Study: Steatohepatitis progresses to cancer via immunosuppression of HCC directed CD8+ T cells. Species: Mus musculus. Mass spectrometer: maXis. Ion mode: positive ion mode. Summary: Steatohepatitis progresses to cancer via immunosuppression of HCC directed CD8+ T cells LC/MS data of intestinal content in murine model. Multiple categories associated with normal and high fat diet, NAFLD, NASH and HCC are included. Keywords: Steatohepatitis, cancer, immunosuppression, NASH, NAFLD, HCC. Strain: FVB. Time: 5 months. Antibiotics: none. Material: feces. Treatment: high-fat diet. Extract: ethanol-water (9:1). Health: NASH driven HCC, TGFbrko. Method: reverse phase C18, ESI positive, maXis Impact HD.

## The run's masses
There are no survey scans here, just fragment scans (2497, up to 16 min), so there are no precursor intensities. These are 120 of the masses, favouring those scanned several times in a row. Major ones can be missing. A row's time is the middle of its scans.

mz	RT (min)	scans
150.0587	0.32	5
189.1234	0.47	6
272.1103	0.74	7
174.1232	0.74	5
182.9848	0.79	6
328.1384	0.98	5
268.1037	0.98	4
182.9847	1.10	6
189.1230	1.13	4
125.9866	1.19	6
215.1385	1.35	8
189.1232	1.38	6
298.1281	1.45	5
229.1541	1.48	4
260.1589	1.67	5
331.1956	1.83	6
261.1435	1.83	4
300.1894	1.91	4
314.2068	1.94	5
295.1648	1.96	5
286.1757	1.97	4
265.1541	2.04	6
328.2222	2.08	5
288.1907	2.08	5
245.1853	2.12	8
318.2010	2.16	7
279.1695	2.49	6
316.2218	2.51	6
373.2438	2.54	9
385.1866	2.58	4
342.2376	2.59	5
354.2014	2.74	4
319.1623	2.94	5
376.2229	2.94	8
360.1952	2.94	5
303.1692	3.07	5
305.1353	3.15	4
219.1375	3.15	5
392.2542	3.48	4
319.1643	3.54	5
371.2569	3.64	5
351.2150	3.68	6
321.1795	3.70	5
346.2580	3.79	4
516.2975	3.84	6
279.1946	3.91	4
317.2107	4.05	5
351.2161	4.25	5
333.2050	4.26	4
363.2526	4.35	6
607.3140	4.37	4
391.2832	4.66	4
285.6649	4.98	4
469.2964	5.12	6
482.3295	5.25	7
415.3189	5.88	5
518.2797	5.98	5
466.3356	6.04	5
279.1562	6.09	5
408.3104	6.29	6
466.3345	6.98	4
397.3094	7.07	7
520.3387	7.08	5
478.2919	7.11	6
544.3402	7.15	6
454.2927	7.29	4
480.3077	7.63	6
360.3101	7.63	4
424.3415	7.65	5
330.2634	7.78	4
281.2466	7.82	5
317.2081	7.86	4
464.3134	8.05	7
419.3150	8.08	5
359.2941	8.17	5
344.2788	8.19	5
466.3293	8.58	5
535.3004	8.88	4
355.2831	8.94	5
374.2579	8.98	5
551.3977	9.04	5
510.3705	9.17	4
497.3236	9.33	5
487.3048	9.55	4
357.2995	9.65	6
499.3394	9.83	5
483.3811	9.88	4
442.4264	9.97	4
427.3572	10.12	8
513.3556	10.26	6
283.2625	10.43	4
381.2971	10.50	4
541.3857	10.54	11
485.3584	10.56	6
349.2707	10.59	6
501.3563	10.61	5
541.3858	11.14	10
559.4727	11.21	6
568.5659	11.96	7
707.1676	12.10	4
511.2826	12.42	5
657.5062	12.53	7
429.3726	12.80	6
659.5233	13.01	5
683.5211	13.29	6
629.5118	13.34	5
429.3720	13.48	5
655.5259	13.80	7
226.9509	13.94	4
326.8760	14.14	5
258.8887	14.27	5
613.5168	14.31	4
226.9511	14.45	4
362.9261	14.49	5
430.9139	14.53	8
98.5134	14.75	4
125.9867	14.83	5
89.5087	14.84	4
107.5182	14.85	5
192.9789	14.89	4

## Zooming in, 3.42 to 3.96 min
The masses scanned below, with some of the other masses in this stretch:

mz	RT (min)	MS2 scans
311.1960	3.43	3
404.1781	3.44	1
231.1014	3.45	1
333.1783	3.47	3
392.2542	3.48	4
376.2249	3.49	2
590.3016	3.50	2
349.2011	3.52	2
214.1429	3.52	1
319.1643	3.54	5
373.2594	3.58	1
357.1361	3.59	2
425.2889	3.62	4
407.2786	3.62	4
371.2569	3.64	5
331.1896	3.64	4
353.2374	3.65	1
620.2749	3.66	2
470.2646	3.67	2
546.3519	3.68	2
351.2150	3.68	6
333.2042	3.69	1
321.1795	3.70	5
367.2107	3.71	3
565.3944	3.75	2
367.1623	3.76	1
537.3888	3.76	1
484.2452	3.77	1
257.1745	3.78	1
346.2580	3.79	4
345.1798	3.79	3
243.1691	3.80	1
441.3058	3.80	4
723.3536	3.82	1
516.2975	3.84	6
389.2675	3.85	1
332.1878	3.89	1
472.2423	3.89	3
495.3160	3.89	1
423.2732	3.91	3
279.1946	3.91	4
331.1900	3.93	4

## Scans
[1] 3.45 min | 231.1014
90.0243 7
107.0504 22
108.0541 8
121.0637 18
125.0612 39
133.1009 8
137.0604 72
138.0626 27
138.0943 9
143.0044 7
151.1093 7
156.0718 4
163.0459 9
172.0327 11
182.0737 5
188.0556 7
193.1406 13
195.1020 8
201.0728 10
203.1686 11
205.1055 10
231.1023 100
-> [M+H]+ of C14H14O3; a weak lead is Dihydroresveratrol, Oc1ccc(CCc2cc(O)cc(O)c2)cc1 or something close to it.

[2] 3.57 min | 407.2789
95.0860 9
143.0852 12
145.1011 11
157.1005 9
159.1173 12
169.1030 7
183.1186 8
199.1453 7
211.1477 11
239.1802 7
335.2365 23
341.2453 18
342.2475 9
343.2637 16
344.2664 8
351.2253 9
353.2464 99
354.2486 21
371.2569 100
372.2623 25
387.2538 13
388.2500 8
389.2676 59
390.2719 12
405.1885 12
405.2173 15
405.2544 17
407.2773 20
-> Composition C24H39O5+; not identified further. Estimated probability 1.00. Class: Steroids and steroid derivatives.
Fragment ions: 407.2773 C24H39O5+ precursor; 389.2676 C24H37O4+ loss of H2O; 371.2569 C24H35O3+ loss of 2 H2O; 353.2464 C24H33O2+ loss of 3 H2O; 343.2637 C23H35O2+ loss of CH2O2 + H2O; 335.2365 C24H31O+; 211.1477 C16H19+; 159.1173 C12H15+; 157.1005 C12H13+; 145.1011 C11H13+; 143.0852 C11H11+; 95.0860 C7H11+

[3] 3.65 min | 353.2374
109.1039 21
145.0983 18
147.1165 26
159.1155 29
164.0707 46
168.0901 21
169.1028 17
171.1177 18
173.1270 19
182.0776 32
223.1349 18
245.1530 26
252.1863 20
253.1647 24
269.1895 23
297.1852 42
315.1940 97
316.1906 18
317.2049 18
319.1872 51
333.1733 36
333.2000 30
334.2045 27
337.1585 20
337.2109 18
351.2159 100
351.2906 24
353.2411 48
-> By mass alone: 147.1165 C11H15+.

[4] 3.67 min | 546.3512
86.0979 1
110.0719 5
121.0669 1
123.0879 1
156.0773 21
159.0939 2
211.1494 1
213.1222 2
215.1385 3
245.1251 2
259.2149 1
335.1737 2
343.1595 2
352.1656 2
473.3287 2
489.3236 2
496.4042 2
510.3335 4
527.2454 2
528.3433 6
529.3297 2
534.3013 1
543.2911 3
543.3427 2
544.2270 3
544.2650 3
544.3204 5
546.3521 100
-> Best ion formula, uncertain: C30H48N3O6+. Estimated probability 0.83. Class: Steroids and steroid derivatives.
Fragment ions: 546.3521 C30H48N3O6+ precursor; 529.3297 C30H45N2O6+ loss of NH3; 528.3433 C30H46N3O5+ loss of H2O; 510.3335 C30H44N3O4+ loss of 2 H2O; 489.3236 C29H45O6+ loss of CH3N3; 473.3287 C29H45O5+ loss of CH3N3O; 215.1385 C10H19N2O3+; 213.1222 C10H17N2O3+; 211.1494 C16H19+; 156.0773 C6H10N3O2+; 110.0719 C5H8N3+

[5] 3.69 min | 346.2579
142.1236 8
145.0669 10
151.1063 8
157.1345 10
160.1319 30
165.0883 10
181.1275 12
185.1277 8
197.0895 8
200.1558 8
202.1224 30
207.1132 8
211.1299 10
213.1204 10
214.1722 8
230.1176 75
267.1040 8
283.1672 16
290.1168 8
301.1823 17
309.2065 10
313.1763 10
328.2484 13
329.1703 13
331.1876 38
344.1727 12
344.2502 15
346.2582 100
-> Best ion formula, uncertain: C18H36NO5+. This spectrum alone may not be enough to confirm it. Some main peaks are unassigned, so the spectrum may be mixed.

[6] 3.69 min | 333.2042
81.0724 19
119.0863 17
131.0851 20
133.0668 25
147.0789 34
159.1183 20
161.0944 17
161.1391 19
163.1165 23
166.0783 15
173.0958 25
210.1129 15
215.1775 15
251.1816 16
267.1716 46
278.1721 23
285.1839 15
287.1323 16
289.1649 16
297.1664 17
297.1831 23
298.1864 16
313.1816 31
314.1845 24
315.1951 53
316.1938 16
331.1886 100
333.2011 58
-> Losses from the precursor: H2O to 315.1951, 2 H2O to 297.1831. By mass alone: 161.1391 C6H17N4O+, 131.0851 C10H11+, 119.0863 C9H11+.

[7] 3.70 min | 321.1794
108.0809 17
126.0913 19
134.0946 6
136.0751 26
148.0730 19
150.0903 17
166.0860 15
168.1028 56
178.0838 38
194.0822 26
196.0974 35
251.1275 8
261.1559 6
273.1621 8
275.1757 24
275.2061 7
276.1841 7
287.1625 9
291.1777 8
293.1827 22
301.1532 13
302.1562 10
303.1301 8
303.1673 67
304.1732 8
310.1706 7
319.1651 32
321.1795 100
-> Ion C17H25N2O4+, likely [M+H]+ of C17H24N2O4; structure open. A better scan would help confirm this. Estimated probability 0.90.
Fragment ions: 321.1795 C17H25N2O4+ precursor; 276.1841 C16H24N2O2+•; 275.1757 C16H23N2O2+ loss of CH2O2; 251.1275 C14H19O4+ loss of C3H6N2; 196.0974 C10H14NO3+; 194.0822 C10H12NO3+; 168.1028 C9H14NO2+; 166.0860 C9H12NO2+; 136.0751 C8H10NO+; 126.0913 C7H12NO+; 108.0809 C7H10N+

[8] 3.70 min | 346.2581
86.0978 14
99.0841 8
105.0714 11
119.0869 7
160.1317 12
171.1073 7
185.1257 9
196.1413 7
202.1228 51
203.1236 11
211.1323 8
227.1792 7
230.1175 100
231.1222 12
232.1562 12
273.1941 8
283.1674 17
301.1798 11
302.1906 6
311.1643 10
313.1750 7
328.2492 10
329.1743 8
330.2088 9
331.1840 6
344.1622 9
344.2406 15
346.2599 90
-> Best ion formula, uncertain: C18H36NO5+. A better scan would help confirm this. Some main peaks are unassigned, so the spectrum may be mixed.

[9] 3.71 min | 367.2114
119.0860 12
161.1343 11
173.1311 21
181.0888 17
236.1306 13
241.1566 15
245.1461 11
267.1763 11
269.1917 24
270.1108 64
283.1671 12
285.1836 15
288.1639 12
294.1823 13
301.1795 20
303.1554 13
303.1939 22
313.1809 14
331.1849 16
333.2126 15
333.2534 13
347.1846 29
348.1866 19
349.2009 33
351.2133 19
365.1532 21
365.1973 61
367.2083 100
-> Losses from the precursor: H2O to 349.2009, 3 H2O to 313.1809. Tentative formulas, best first: C20H31O6+, score 0.90. If right, neutral C20H30O6, [M+H]+. Under C20H31O6+: assigned ions: 349.2009 C20H29O5+, 313.1809 C20H25O3+, 303.1939 C19H27O3+, 301.1795 C19H25O3+, 285.1836 C19H25O2+, 269.1917 C19H25O+, 267.1763 C19H23O+, 119.0860 C9H11+.

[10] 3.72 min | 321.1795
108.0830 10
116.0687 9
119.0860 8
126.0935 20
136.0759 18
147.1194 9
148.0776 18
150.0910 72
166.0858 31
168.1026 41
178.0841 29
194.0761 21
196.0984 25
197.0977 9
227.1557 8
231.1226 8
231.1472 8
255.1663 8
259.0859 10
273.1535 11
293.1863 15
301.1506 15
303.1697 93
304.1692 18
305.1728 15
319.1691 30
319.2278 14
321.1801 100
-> Ion C17H25N2O4+, likely [M+H]+ of C17H24N2O4; structure open. A better scan would help confirm this. Estimated probability 0.77.
Fragment ions: 321.1801 C17H25N2O4+ precursor; 303.1697 C17H23N2O3+ loss of H2O; 293.1863 C16H25N2O3+ loss of CO; 227.1557 C15H19N2+ loss of C2H6O4; 168.1026 C9H14NO2+; 166.0858 C9H12NO2+; 150.0910 C9H12NO+; 136.0759 C8H10NO+; 119.0860 C9H11+

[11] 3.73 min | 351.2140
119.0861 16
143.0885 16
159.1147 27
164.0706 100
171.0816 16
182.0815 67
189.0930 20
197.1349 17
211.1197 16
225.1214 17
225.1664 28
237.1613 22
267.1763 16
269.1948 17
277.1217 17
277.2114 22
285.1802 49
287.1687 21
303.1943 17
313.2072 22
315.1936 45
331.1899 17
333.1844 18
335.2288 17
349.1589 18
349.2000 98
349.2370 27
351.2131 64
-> Losses from the precursor: 2 H2O to 315.1936. By mass alone: 119.0861 C9H11+.

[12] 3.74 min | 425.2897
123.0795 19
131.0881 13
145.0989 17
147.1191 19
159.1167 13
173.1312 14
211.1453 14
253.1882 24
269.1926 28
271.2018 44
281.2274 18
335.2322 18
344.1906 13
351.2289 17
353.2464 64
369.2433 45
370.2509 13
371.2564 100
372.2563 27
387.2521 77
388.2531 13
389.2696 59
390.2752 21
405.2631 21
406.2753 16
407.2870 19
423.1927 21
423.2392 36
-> Best ion formula, uncertain: C24H41O6+.

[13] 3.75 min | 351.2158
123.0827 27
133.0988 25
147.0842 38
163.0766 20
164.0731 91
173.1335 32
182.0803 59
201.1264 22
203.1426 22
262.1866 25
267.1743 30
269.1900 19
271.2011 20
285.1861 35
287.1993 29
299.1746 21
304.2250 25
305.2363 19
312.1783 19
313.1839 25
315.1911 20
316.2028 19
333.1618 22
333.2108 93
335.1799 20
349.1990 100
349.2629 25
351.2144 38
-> Composition C20H31O5+; not identified further.

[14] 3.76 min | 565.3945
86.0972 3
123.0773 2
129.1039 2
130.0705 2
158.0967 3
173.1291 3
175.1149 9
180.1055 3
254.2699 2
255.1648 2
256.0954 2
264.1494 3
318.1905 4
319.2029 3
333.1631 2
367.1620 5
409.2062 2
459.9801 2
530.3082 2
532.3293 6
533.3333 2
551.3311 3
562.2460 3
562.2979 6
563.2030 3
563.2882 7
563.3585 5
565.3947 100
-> By mass alone: 158.0967 C11H12N+, 86.0972 C5H12N+. Commonly read as 86.0972 (leucine or isoleucine immonium), though other structures fit.

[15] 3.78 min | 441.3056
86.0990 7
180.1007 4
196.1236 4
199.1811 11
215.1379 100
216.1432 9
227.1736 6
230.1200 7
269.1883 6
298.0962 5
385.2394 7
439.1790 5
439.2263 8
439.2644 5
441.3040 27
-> Ion C22H41N4O5+, likely [M+H]+ of C22H40N4O5; structure open. Estimated probability 0.87. Class: Polypeptides. A better scan would help confirm this.
Fragment ions: 441.3040 C22H41N4O5+ precursor; 215.1379 C10H19N2O3+; 199.1811 C11H23N2O+
Candidates for C22H40N4O5 [M+H]+, with the chance of each: CCC(C)C(NC(=O)C(N)CC(C)C)C(=O)N1CCCC1C(=O)NC(C(=O)O)C(C)C (in silico) (0.04); CC(C)CC(N)C(=O)NC(CC(C)C)C(=O)N1CCCC1C(=O)NC(C(=O)O)C(C)C (in silico) (0.04); CCC(C)C(N)C(=O)NC(C(=O)N1CCCC1C(=O)NC(C(=O)O)C(C)C)C(C)CC (in silico) (0.03); other (0.89)

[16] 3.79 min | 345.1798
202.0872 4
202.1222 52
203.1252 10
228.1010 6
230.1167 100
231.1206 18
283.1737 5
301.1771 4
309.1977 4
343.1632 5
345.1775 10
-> Ion C19H25N2O4+, likely [M+H]+ of C19H24N2O4; structure open. Estimated probability 0.72.
Fragment ions: 345.1775 C19H25N2O4+ precursor; 230.1167 C14H16NO2+; 228.1010 C14H14NO2+; 202.1222 C13H16NO+; 202.0872 C12H12NO2+
Candidates for C19H24N2O4 [M+H]+, with the chance of each: CC(C)C(NC(=O)C=Cc1ccccc1)C(=O)N1CCCC1C(=O)O (0.16); O=C(O)C1CCCN1C(=O)C1CCCN1C(=O)CCc1ccccc1 (in silico) (0.07); other (0.77)

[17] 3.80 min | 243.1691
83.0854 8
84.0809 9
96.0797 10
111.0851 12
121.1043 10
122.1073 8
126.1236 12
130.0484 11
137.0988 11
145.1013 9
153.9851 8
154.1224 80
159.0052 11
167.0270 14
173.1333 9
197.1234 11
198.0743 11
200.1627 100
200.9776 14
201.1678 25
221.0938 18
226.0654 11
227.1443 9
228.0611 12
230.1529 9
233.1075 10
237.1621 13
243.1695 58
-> Losses from the precursor: HNCO to 200.1627. By mass alone: 84.0809 C5H10N+, 83.0854 C6H11+.

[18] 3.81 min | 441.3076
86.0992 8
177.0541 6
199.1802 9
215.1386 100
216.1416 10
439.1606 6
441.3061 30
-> Ion C22H41N4O5+, likely [M+H]+ of C22H40N4O5; structure open. Estimated probability 0.95. Class: Polypeptides.
Fragment ions: 441.3061 C22H41N4O5+ precursor; 215.1386 C10H19N2O3+; 199.1802 C11H23N2O+; 177.0541 C10H9O3+
Candidates for C22H40N4O5 [M+H]+, with the chance of each: CC(C)CC(N)C(=O)NC(CC(C)C)C(=O)N1CCCC1C(=O)NC(C(=O)O)C(C)C (in silico) (0.05); CCC(C)C(NC(=O)C(N)CC(C)C)C(=O)N1CCCC1C(=O)NC(C(=O)O)C(C)C (in silico) (0.03); CCC(C)C(N)C(=O)NC(CC(C)C)C(=O)N1CCCC1C(=O)NC(C(=O)O)C(C)C (in silico) (0.03); other (0.89)

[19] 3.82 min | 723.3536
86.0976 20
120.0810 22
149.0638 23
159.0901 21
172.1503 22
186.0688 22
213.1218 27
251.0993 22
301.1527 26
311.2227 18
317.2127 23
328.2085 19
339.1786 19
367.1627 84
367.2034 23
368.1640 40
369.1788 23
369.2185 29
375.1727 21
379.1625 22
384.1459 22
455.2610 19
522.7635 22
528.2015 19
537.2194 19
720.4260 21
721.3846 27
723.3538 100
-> By mass alone: 120.0810 C8H10N+. Commonly read as 120.0810 (phenylalanine immonium), though other structures fit.

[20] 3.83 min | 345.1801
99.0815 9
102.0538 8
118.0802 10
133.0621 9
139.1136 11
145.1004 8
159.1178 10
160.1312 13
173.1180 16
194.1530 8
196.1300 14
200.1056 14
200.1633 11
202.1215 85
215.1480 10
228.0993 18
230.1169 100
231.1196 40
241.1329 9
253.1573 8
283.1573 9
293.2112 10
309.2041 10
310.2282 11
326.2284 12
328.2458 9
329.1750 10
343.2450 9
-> Ion C19H25N2O4+, likely [M+H]+ of C19H24N2O4; structure open.

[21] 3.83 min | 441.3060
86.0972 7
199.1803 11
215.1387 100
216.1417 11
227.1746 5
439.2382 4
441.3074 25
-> Ion C22H41N4O5+, likely [M+H]+ of C22H40N4O5; structure open. Estimated probability 0.95. Class: Polypeptides.
Fragment ions: 441.3074 C22H41N4O5+ precursor; 227.1746 C12H23N2O2+; 215.1387 C10H19N2O3+; 199.1803 C11H23N2O+; 86.0972 C5H12N+
Candidates for C22H40N4O5 [M+H]+, with the chance of each: CC(C)CC(N)C(=O)NC(CC(C)C)C(=O)N1CCCC1C(=O)NC(C(=O)O)C(C)C (in silico) (0.05); CCC(C)C(NC(=O)C(N)CC(C)C)C(=O)N1CCCC1C(=O)NC(C(=O)O)C(C)C (in silico) (0.03); CCC(C)C(N)C(=O)NC(CC(C)C)C(=O)N1CCCC1C(=O)NC(C(=O)O)C(C)C (in silico) (0.03); other (0.89)

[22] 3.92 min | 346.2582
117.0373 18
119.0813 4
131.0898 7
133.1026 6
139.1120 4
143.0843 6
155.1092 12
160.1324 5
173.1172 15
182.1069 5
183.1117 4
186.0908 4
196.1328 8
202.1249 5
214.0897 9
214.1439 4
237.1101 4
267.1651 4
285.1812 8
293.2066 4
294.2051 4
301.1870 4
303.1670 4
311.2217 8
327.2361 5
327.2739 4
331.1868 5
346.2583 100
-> Best ion formula, uncertain: C18H36NO5+. A better scan would help confirm this.

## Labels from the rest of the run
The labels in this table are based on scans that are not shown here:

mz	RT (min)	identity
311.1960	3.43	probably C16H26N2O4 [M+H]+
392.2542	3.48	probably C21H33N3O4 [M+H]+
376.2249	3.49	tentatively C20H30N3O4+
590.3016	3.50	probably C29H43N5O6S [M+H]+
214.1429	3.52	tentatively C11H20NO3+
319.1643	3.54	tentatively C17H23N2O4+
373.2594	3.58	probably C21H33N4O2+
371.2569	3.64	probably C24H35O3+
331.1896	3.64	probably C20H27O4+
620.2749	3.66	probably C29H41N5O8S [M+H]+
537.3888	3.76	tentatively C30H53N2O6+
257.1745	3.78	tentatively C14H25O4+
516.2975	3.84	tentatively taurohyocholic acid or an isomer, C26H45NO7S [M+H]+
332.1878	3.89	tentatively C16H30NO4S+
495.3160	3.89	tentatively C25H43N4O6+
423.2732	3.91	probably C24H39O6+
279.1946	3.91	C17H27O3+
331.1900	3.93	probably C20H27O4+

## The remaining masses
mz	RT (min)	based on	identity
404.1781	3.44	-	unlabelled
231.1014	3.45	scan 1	tentatively Dihydroresveratrol or an isomer, C14H14O3 [M+H]+
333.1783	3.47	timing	probably [M+Na]+ of the molecule that gives 311.1960 (C16H26N2O4)
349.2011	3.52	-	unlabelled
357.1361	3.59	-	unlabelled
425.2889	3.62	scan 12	tentatively C24H41O6+
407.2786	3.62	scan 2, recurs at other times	C24H39O5+ (perhaps background, or a peak's tail)
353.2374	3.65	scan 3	unlabelled
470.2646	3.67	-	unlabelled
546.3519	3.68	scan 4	tentatively C30H48N3O6+
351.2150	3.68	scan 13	probably C20H31O5+
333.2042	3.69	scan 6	unlabelled
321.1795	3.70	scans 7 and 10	probably C17H24N2O4 [M+H]+
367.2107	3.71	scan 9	unlabelled
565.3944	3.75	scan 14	unlabelled
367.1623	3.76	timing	probably [M+Na]+ of the molecule that gives 345.1798 (C19H24N2O4)
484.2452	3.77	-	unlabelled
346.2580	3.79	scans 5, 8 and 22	tentatively C18H36NO5+ (the spectrum may be mixed)
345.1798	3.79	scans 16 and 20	probably C19H24N2O4 [M+H]+
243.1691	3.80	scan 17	unlabelled
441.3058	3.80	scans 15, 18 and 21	probably C22H40N4O5 [M+H]+
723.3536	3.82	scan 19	unlabelled
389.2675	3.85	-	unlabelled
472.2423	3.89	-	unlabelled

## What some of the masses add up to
- At 3.43 min, 2 masses probably come from one molecule, C16H26N2O4: 311.1960 [M+H]+ and 333.1783 [M+Na]+.
- At 3.79 min, 2 masses probably come from one molecule, C19H24N2O4: 345.1798 [M+H]+ and 367.1623 [M+Na]+.